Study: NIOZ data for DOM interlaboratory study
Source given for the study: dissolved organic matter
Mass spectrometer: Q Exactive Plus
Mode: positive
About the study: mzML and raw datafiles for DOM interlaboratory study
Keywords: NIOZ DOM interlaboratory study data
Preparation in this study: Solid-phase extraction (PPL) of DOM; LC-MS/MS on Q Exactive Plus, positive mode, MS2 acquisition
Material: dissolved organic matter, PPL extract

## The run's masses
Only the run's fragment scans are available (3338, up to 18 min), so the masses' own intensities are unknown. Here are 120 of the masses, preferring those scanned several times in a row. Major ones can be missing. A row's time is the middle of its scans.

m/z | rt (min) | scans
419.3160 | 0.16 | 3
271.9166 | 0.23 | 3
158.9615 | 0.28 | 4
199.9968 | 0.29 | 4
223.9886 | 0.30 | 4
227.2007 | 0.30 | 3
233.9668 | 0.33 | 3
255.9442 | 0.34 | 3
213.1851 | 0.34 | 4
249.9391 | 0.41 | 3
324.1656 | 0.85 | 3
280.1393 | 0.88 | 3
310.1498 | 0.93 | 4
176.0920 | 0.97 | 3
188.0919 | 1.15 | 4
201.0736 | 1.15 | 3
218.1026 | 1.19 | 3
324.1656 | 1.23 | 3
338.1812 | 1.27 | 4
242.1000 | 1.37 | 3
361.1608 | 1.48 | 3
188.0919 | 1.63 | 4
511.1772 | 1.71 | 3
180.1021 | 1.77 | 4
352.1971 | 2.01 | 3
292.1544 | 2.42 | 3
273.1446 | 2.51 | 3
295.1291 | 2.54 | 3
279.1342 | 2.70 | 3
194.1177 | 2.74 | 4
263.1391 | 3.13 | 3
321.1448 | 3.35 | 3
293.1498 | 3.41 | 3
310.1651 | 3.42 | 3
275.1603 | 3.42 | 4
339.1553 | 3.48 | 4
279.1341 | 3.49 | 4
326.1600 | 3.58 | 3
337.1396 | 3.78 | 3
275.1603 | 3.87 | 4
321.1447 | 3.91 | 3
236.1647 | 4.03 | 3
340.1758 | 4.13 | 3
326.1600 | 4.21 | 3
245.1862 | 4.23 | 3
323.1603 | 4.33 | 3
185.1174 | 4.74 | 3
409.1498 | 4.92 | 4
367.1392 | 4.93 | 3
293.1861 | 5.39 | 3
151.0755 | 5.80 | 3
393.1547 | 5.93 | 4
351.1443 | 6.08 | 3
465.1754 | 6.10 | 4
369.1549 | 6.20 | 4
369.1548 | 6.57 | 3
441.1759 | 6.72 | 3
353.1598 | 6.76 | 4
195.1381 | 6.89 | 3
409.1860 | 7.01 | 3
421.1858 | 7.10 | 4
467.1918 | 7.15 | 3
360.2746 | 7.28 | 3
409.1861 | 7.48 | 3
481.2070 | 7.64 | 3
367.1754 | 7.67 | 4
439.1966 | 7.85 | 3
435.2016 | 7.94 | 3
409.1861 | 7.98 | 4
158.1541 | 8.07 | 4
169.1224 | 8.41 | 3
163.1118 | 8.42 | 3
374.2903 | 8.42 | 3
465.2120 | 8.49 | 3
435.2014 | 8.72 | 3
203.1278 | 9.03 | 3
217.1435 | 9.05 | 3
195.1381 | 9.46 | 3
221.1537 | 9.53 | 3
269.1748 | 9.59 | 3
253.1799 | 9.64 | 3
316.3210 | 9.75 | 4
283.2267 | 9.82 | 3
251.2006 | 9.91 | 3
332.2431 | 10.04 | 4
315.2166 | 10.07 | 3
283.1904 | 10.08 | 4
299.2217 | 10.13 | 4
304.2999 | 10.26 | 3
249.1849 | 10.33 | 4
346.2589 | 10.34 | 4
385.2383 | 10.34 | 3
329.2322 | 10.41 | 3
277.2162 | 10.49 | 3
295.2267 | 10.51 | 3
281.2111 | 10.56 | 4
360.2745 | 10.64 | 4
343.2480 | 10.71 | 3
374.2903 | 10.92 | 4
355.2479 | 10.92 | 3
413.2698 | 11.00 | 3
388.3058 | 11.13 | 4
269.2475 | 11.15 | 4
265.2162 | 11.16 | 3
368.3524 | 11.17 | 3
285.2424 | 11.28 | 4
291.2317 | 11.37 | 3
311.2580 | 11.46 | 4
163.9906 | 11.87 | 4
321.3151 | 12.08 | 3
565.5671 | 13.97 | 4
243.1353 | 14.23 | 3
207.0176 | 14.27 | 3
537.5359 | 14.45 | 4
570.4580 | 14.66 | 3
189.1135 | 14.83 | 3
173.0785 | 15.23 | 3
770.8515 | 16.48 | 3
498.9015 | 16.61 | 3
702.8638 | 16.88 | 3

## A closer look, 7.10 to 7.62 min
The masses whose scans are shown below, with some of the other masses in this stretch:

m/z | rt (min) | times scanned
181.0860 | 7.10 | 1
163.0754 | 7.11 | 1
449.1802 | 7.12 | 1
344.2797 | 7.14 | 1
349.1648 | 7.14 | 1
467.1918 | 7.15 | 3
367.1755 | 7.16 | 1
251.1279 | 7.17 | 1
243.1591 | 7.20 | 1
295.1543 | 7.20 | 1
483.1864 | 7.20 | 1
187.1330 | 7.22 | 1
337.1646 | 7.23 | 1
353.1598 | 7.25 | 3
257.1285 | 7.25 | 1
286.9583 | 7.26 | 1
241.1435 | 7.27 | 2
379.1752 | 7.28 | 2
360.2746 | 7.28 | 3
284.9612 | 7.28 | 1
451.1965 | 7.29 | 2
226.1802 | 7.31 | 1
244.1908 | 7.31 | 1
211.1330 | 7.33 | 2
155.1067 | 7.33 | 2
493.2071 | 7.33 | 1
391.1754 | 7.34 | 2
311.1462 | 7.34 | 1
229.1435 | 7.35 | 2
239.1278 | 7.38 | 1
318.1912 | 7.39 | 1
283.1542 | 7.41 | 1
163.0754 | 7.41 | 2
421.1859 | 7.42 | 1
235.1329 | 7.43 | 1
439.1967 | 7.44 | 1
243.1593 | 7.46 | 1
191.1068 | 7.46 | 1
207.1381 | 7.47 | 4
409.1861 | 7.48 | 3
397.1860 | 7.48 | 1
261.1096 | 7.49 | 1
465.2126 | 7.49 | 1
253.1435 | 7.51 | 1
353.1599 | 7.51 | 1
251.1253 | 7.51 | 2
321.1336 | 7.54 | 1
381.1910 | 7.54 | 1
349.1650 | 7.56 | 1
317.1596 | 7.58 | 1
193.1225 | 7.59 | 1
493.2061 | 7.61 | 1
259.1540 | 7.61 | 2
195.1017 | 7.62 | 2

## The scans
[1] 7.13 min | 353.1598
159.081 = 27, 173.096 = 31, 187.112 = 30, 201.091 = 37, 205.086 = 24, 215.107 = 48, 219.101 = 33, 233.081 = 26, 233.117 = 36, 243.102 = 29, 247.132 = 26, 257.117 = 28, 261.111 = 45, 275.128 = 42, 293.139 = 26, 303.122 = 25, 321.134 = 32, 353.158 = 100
Likely formula C18H24O7 ([M+H]+, ion C18H25O7+). Confidence 0.88.
Peaks: 159.081 = C11H11O+; 173.096 = C12H13O+; 187.112 = C13H15O+; 201.091 = C13H13O2+; 205.086 = C12H13O3+; 215.107 = C14H15O2+; 219.101 = C13H15O3+; 233.081 = C13H13O4+; 243.102 = C15H15O3+; 257.117 = C16H17O3+; 275.128 = C16H19O4+; 293.139 = C16H21O5+; 321.134 = C17H21O6+; 353.158 = precursor

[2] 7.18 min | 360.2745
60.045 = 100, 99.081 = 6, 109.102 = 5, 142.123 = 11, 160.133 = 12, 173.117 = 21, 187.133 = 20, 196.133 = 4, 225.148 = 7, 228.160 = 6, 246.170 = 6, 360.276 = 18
Likely formula C19H37NO5 ([M+H]+, ion C19H38NO5+). Confidence 0.86.
Peaks: 60.045 = C2H6NO+; 99.081 = C6H11O+; 109.102 = C8H13+; 142.123 = C8H16NO+; 160.133 = C8H18NO2+; 173.117 = C9H17O3+; 187.133 = C10H19O3+; 196.133 = C11H18NO2+; 228.160 = C12H22NO3+; 246.170 = C12H24NO4+; 360.276 = precursor

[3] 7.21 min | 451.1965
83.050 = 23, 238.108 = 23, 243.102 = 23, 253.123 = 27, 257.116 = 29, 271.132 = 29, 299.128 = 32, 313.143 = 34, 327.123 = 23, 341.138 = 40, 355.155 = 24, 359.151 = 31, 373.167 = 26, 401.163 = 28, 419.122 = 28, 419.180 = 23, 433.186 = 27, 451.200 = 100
The ion is C23H31O9+.

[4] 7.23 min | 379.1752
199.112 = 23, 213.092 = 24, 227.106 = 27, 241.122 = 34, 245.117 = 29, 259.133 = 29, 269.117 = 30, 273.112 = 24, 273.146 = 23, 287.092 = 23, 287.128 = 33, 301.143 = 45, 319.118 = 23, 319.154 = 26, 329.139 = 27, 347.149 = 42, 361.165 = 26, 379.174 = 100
Likely formula C20H26O7 ([M+H]+, ion C20H27O7+). Confidence 0.96.
Peaks: 199.112 = C14H15O+; 213.092 = C14H13O2+; 227.106 = C15H15O2+; 241.122 = C16H17O2+; 245.117 = C15H17O3+; 269.117 = C17H17O3+; 273.112 = C16H17O4+; 287.128 = C17H19O4+; 301.143 = C18H21O4+; 319.118 = C17H19O6+; 319.154 = C18H23O5+; 329.139 = C19H21O5+; 347.149 = C19H23O6+; 361.165 = C20H25O6+; 379.174 = precursor

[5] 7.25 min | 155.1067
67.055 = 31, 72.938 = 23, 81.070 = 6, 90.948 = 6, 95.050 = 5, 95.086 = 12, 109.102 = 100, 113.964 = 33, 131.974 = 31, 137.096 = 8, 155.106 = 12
Likely formula C9H14O2 ([M+H]+, ion C9H15O2+). Confidence 0.87.
Peaks: 67.055 = C5H7+; 81.070 = C6H9+; 95.050 = C6H7O+; 95.086 = C7H11+; 109.102 = C8H13+; 137.096 = C9H13O+; 155.106 = precursor

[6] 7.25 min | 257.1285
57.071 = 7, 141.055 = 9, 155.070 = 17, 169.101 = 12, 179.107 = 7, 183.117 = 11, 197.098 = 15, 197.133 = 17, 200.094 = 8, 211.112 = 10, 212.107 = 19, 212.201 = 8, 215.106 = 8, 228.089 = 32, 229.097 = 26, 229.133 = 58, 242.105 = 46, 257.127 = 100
Mass differences fit CO to 229.133, C2H4 to 229.097, CH3NO to 212.107. Small ions: 169.101 C13H13+.

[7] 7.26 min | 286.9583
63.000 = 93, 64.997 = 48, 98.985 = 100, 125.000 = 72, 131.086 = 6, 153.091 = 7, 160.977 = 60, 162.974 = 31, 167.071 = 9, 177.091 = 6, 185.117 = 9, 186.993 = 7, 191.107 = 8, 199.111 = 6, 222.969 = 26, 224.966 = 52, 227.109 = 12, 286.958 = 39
Best ion formula, uncertain: C6H13Cl3O4P+. The selected precursor is its M+2 isotope peak. Confidence 0.85.

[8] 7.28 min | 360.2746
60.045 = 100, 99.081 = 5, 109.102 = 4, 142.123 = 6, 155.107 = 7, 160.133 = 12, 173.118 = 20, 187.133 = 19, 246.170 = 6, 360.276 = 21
Likely formula C19H37NO5 ([M+H]+, ion C19H38NO5+). Confidence 0.86.
Peaks: 60.045 = C2H6NO+; 99.081 = C6H11O+; 109.102 = C8H13+; 142.123 = C8H16NO+; 155.107 = C9H15O2+; 160.133 = C8H18NO2+; 173.118 = C9H17O3+; 187.133 = C10H19O3+; 360.276 = precursor

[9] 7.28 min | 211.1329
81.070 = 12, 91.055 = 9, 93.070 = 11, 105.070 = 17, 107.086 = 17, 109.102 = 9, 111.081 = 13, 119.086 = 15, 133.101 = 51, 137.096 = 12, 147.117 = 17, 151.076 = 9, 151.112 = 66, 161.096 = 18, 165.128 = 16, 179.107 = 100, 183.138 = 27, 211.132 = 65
The ion is C12H19O3+. Confidence 1.00.
Peaks: 81.070 = C6H9+; 91.055 = C7H7+; 93.070 = C7H9+; 105.070 = C8H9+; 107.086 = C8H11+; 109.102 = C8H13+; 111.081 = C7H11O+; 119.086 = C9H11+; 133.101 = C10H13+; 137.096 = C9H13O+; 147.117 = C11H15+; 151.076 = C9H11O2+; 151.112 = C10H15O+; 161.096 = C11H13O+; 165.128 = C11H17O+; 179.107 = C11H15O2+; 183.138 = C11H19O2+; 211.132 = precursor

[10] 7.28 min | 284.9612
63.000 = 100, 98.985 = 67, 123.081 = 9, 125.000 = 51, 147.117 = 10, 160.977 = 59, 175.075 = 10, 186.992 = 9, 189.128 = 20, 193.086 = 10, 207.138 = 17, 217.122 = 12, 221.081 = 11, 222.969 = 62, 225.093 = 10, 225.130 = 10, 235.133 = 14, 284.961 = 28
[M+H]+ of C6H12Cl3O4P, probably Tris(2-chloroethyl) phosphate, O=P(OCCCl)(OCCCl)OCCCl. Confidence 0.71.
Peaks: 186.992 = C4H9ClO4P+; 284.961 = precursor
Ranked candidates for C6H12Cl3O4P [M+H]+: 71% Tris(2-chloroethyl) phosphate, O=P(OCCCl)(OCCCl)OCCCl; 29% none of these

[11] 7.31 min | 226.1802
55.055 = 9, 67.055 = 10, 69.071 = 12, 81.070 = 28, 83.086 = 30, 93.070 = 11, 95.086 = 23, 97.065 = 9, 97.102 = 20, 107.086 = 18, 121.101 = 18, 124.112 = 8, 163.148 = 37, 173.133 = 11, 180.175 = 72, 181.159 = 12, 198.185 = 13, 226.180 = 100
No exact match. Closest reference: FA 13:1;O2 ([M+H-H2O]+ 227.1642), shifted by -0.9840 (+HN -O). That gives C13H24NO2+. Most simply O replaced by NH (such as acid to amide), position undetermined. The link is tentative.
Peaks: 55.055 = C4H7+; 67.055 = C5H7+; 69.071 = C5H9+; 81.070 = C6H9+; 83.086 = C6H11+; 93.070 = C7H9+; 95.086 = C7H11+; 97.065 = C6H9O+; 97.102 = C7H13+; 107.086 = C8H11+; 121.101 = C9H13+; 124.112 = C8H14N+; 163.148 = C12H19+; 180.175 = C12H22N+; 181.159 = C12H21O+; 226.180 = precursor

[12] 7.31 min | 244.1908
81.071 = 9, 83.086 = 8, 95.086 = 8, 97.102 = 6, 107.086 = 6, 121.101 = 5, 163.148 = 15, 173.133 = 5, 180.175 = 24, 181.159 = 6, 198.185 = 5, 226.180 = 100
Likely formula C13H25NO3 ([M+H]+, ion C13H26NO3+). Confidence 0.99.
Peaks: 81.071 = C6H9+; 83.086 = C6H11+; 95.086 = C7H11+; 97.102 = C7H13+; 107.086 = C8H11+; 121.101 = C9H13+; 163.148 = C12H19+; 173.133 = C13H17+; 180.175 = C12H22N+; 181.159 = C12H21O+; 198.185 = C12H24NO+; 226.180 = C13H24NO2+
Ranked candidates for C13H25NO3 [M+H]+: 21% 13-amino-13-oxotridecanoic acid, NC(=O)CCCCCCCCCCCC(=O)O (in silico); 79% none of these

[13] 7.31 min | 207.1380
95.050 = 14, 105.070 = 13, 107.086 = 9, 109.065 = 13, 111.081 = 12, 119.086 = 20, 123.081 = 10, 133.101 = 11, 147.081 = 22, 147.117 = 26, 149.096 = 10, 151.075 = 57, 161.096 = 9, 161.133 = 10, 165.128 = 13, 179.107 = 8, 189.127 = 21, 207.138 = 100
The ion is C13H19O2+. Confidence 1.00.
Peaks: 95.050 = C6H7O+; 105.070 = C8H9+; 107.086 = C8H11+; 109.065 = C7H9O+; 111.081 = C7H11O+; 119.086 = C9H11+; 123.081 = C8H11O+; 133.101 = C10H13+; 147.081 = C10H11O+; 147.117 = C11H15+; 149.096 = C10H13O+; 151.075 = C9H11O2+; 161.096 = C11H13O+; 161.133 = C12H17+; 165.128 = C11H17O+; 179.107 = C11H15O2+; 189.127 = C13H17O+; 207.138 = precursor

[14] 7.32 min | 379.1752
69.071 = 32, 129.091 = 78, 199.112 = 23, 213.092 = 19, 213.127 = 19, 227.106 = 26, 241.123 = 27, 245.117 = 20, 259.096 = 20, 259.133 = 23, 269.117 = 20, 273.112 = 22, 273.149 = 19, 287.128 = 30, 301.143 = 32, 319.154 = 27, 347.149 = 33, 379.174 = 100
Mass differences fit C2H4O2 to 319.154, C6H12O6 to 199.112. Small ions: 129.091 C7H13O2+, 69.071 C5H9+.

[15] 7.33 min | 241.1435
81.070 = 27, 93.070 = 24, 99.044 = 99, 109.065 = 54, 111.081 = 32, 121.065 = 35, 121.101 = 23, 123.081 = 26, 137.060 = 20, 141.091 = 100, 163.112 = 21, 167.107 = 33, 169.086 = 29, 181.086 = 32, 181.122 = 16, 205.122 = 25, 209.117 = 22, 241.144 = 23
The ion is C13H21O4+. Confidence 1.00.
Peaks: 81.070 = C6H9+; 93.070 = C7H9+; 99.044 = C5H7O2+; 109.065 = C7H9O+; 111.081 = C7H11O+; 121.065 = C8H9O+; 121.101 = C9H13+; 123.081 = C8H11O+; 137.060 = C8H9O2+; 141.091 = C8H13O2+; 163.112 = C11H15O+; 167.107 = C10H15O2+; 169.086 = C9H13O3+; 181.086 = C10H13O3+; 181.122 = C11H17O2+; 205.122 = C13H17O2+; 209.117 = C12H17O3+; 241.144 = precursor

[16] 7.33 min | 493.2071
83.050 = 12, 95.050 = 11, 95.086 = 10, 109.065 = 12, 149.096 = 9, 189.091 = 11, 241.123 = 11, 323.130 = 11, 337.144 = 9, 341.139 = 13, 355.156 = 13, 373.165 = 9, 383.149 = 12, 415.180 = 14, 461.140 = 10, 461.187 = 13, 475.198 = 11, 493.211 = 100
Best ion formula, uncertain: C25H33O10+. Confidence 0.84.
Peaks: 83.050 = C5H7O+; 95.050 = C6H7O+; 95.086 = C7H11+; 109.065 = C7H9O+; 149.096 = C10H13O+; 189.091 = C12H13O2+; 241.123 = C16H17O2+; 341.139 = C20H21O5+; 355.156 = C21H23O5+; 373.165 = C21H25O6+; 383.149 = C22H23O6+; 475.198 = C25H31O9+; 493.211 = precursor

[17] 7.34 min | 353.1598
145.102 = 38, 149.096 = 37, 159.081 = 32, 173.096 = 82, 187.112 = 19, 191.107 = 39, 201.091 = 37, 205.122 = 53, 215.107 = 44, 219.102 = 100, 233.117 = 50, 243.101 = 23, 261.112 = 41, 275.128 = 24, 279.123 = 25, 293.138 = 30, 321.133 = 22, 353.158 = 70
Mass differences fit C2H4O2 to 293.138, C6H10O5 to 191.107, C6H12O6 to 173.096. Ranked ion formulas (unconfirmed): C18H25O7+ 0.76. If right, neutral C18H24O7, [M+H]+. If C18H25O7+: assigned ions: 293.138 C16H21O5+, 279.123 C15H19O5+, 275.128 C16H19O4+, 261.112 C15H17O4+, 243.101 C15H15O3+, 219.102 C13H15O3+, 215.107 C14H15O2+, 205.122 C13H17O2+, 201.091 C13H13O2+, 191.107 C12H15O2+, 187.112 C13H15O+, 173.096 C12H13O+, 159.081 C11H11O+, 149.096 C10H13O+, 145.102 C11H13+. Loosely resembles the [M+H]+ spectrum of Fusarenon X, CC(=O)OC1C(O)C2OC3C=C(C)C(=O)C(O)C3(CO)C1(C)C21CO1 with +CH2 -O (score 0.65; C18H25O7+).

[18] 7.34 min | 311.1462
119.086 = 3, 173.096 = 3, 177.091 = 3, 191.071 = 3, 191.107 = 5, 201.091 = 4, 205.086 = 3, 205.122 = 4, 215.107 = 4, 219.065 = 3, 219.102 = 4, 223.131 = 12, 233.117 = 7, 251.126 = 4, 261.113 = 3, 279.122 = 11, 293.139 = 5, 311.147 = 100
Mass differences fit C2H4O2 to 251.126. Small ions: 119.086 C9H11+. Ranked ion formulas (unconfirmed): C14H24NaO6+ 0.25.

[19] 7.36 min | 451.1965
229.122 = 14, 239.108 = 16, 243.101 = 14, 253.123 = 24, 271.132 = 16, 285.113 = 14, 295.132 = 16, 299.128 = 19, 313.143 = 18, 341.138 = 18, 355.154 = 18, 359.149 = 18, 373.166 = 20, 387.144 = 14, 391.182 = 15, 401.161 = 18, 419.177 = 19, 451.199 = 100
The ion is C23H31O9+. Confidence 0.94.
Peaks: 239.108 = C16H15O2+; 253.123 = C17H17O2+; 285.113 = C17H17O4+; 299.128 = C18H19O4+; 355.154 = C21H23O5+; 359.149 = C20H23O6+; 373.166 = C21H25O6+; 401.161 = C22H25O7+; 451.199 = precursor

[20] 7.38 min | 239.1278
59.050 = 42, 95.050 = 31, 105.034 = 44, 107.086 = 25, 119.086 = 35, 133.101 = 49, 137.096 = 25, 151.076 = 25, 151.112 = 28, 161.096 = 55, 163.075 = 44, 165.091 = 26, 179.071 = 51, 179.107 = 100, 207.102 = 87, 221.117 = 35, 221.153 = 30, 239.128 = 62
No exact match. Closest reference: Methyl jasmonate, CCC=CCC1C(=O)CCC1CC(=O)OC ([M+H]+ 225.1485), shifted by +13.9793 (+O -H2). Likely C13H18O4, observed as [M+H]+. The formula is firmer than the structure.
Peaks: 95.050 = C6H7O+; 105.034 = C7H5O+; 107.086 = C8H11+; 119.086 = C9H11+; 133.101 = C10H13+; 137.096 = C9H13O+; 151.076 = C9H11O2+; 151.112 = C10H15O+; 161.096 = C11H13O+; 163.075 = C10H11O2+; 165.091 = C10H13O2+; 179.071 = C10H11O3+; 179.107 = C11H15O2+; 207.102 = C12H15O3+; 239.128 = precursor

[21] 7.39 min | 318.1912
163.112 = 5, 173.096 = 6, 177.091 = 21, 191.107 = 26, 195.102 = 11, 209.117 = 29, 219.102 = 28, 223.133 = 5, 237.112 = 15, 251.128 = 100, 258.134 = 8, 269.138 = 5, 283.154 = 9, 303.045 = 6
Likely formula C15H24O6 ([M+NH4]+, ion C15H28NO6+). Confidence 0.99.
Peaks: 163.112 = C11H15O+; 173.096 = C12H13O+; 191.107 = C12H15O2+; 209.117 = C12H17O3+; 219.102 = C13H15O3+; 223.133 = C13H19O3+; 237.112 = C13H17O4+; 251.128 = C14H19O4+; 258.134 = C12H20NO5+

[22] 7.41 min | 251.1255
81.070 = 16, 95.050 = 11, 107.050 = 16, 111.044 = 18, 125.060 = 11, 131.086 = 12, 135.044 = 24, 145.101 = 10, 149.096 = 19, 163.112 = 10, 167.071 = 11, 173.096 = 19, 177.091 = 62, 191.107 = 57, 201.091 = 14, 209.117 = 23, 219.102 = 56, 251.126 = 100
Likely formula C12H20O4 ([M+Na]+, ion C12H20NaO4+). Confidence 0.90.
Peaks: 81.070 = C6H9+; 95.050 = C6H7O+; 107.050 = C7H7O+; 111.044 = C6H7O2+; 125.060 = C7H9O2+; 131.086 = C10H11+; 135.044 = C8H7O2+; 145.101 = C11H13+; 149.096 = C10H13O+; 163.112 = C11H15O+; 167.071 = C9H11O3+; 173.096 = C12H13O+; 177.091 = C11H13O2+; 191.107 = C12H15O2+; 209.117 = C12H17O3+; 251.126 = precursor

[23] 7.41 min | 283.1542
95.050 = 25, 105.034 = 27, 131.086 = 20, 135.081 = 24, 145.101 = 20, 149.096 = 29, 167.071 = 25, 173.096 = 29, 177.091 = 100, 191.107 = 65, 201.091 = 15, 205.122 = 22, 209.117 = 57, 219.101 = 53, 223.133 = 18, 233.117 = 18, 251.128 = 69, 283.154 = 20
Comes out with scan 21, and together they fit one molecule, C15H24O6, as [M+NH4]+ there and [M+H-H2O]+ here. The ion is then C15H23O5+.
Peaks: 95.050 = C6H7O+; 105.034 = C7H5O+; 131.086 = C10H11+; 135.081 = C9H11O+; 145.101 = C11H13+; 149.096 = C10H13O+; 167.071 = C9H11O3+; 173.096 = C12H13O+; 177.091 = C11H13O2+; 191.107 = C12H15O2+; 201.091 = C13H13O2+; 205.122 = C13H17O2+; 219.101 = C13H15O3+; 233.117 = C14H17O3+; 251.128 = C14H19O4+; 283.154 = precursor

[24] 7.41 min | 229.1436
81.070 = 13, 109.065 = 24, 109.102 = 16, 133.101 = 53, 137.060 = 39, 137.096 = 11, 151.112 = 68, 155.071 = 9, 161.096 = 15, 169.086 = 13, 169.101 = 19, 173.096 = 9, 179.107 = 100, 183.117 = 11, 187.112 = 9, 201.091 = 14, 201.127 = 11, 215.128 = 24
Likely formula C12H20O4 ([M+H]+, ion C12H21O4+). Confidence 0.93.
Peaks: 81.070 = C6H9+; 109.065 = C7H9O+; 109.102 = C8H13+; 133.101 = C10H13+; 137.096 = C9H13O+; 151.112 = C10H15O+; 155.071 = C8H11O3+; 161.096 = C11H13O+; 169.086 = C9H13O3+; 179.107 = C11H15O2+; 215.128 = C11H19O4+

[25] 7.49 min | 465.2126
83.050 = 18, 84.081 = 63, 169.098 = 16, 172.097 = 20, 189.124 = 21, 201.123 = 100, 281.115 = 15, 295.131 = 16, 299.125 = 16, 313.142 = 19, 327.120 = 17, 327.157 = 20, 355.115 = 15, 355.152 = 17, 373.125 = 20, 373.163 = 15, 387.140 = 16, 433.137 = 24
Small ions: 172.097 C8H14NO3+, 169.098 C8H13N2O2+, 84.081 C5H10N+, 83.050 C5H7O+.

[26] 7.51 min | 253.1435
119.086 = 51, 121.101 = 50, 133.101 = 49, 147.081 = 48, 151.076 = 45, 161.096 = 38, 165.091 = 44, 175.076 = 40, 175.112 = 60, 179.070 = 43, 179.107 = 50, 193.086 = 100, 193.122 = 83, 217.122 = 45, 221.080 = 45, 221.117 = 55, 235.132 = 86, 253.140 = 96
Mass differences fit CH4O to 221.117, 2 H2O to 217.122, C2H4O2 to 193.122, C5H8O4 to 121.101. Small ions: 147.081 C10H11O+, 133.101 C10H13+, 121.101 C9H13+, 119.086 C9H11+.

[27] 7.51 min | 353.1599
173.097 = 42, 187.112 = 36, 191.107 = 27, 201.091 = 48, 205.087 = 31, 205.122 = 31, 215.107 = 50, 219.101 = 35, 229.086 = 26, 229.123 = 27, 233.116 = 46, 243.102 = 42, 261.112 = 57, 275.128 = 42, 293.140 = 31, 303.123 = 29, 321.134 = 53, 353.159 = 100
Likely formula C18H24O7 ([M+H]+, ion C18H25O7+). Confidence 0.88.
Peaks: 173.097 = C12H13O+; 187.112 = C13H15O+; 191.107 = C12H15O2+; 201.091 = C13H13O2+; 205.087 = C12H13O3+; 205.122 = C13H17O2+; 215.107 = C14H15O2+; 229.123 = C15H17O2+; 243.102 = C15H15O3+; 261.112 = C15H17O4+; 275.128 = C16H19O4+; 293.140 = C16H21O5+; 321.134 = C17H21O6+; 353.159 = precursor

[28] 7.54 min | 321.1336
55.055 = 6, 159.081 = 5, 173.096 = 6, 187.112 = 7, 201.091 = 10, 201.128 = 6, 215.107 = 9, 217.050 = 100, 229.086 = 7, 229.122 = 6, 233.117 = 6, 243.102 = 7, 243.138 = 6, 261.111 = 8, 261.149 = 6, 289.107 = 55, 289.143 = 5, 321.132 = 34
The ion is C17H21O6+. Confidence 1.00.
Peaks: 55.055 = C4H7+; 159.081 = C11H11O+; 173.096 = C12H13O+; 187.112 = C13H15O+; 201.091 = C13H13O2+; 201.128 = C14H17O+; 215.107 = C14H15O2+; 217.050 = C12H9O4+; 229.086 = C14H13O3+; 243.102 = C15H15O3+; 243.138 = C16H19O2+; 289.107 = C16H17O5+; 321.132 = precursor

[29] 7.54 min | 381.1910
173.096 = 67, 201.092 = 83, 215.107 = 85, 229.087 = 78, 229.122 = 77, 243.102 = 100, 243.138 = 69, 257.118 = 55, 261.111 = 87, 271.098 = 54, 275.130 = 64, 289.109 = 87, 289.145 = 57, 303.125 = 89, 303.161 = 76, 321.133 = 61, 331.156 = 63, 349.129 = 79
Likely formula C20H28O7 ([M+H]+, ion C20H29O7+). Confidence 0.94.
Peaks: 173.096 = C12H13O+; 201.092 = C13H13O2+; 215.107 = C14H15O2+; 229.122 = C15H17O2+; 243.138 = C16H19O2+; 289.145 = C17H21O4+; 321.133 = C17H21O6+

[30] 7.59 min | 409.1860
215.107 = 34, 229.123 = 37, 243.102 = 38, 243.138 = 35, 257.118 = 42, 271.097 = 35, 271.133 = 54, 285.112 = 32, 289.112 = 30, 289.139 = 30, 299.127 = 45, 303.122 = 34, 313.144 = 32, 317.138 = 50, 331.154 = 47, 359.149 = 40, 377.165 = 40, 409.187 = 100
Likely formula C21H28O8 ([M+H]+, ion C21H29O8+). Confidence 0.92.
Peaks: 215.107 = C14H15O2+; 229.123 = C15H17O2+; 243.102 = C15H15O3+; 257.118 = C16H17O3+; 313.144 = C19H21O4+; 317.138 = C18H21O5+; 359.149 = C20H23O6+; 409.187 = precursor

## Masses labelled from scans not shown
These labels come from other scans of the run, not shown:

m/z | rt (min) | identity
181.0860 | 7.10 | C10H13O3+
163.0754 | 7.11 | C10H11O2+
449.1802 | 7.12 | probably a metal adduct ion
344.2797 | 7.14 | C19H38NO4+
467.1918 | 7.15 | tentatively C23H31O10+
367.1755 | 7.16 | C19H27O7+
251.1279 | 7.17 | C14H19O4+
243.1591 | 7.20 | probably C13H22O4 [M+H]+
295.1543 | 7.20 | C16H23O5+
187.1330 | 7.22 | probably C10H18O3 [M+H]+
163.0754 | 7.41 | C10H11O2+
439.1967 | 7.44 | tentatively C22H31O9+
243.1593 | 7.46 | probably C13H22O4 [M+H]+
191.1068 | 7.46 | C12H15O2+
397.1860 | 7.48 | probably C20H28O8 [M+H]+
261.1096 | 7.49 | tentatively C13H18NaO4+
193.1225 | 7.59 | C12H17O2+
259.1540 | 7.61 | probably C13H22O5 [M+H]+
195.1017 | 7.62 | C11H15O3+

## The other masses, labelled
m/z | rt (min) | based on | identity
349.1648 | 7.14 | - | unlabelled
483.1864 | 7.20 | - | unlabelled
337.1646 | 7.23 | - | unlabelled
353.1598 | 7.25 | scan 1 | probably C18H24O7 [M+H]+
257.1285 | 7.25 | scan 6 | unlabelled
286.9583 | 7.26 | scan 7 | perhaps an isotope peak of C6H13Cl3O4P+
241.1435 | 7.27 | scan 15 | C13H21O4+
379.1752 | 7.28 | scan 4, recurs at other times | probably C20H26O7 [M+H]+ (perhaps background, or a peak's tail)
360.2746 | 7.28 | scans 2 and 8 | probably C19H37NO5 [M+H]+
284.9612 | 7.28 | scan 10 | likely Tris(2-chloroethyl) phosphate, C6H12Cl3O4P [M+H]+, usually a lab contaminant
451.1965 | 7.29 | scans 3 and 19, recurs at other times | probably C23H31O9+ (perhaps background, or a peak's tail)
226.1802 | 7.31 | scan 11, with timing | probably [M+H-H2O]+ of the molecule that gives 244.1908 (C13H25NO3)
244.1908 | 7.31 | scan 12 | probably C13H25NO3 [M+H]+
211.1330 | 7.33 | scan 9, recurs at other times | C12H19O3+ (perhaps background, or a peak's tail)
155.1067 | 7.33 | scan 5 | probably C9H14O2 [M+H]+
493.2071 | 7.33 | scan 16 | tentatively C25H33O10+
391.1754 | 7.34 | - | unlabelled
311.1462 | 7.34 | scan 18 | unlabelled
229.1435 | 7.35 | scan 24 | probably C12H20O4 [M+H]+
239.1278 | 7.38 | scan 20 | probably C13H18O4 [M+H]+
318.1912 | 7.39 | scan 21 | probably C15H24O6 [M+NH4]+
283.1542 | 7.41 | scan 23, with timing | probably [M+H-H2O]+ of the molecule that gives 318.1912 (C15H24O6)
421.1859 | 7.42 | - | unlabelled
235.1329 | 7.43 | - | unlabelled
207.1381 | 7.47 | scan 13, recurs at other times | C13H19O2+ (perhaps background, or a peak's tail)
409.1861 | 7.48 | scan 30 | probably C21H28O8 [M+H]+
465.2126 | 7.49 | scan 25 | unlabelled
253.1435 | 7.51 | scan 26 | unlabelled
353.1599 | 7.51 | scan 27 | probably C18H24O7 [M+H]+
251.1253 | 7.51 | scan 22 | probably C12H20O4 [M+Na]+
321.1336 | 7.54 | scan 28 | C17H21O6+
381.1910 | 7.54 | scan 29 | probably C20H28O7 [M+H]+
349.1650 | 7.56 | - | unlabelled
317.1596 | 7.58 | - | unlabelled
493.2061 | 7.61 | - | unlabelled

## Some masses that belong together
- At 7.31 min, 2 masses probably come from one molecule, C13H25NO3: 244.1908 [M+H]+ and 226.1802 [M+H-H2O]+.
- At 7.39 min, 2 masses probably come from one molecule, C15H24O6: 318.1912 [M+NH4]+ and 283.1542 [M+H-H2O]+.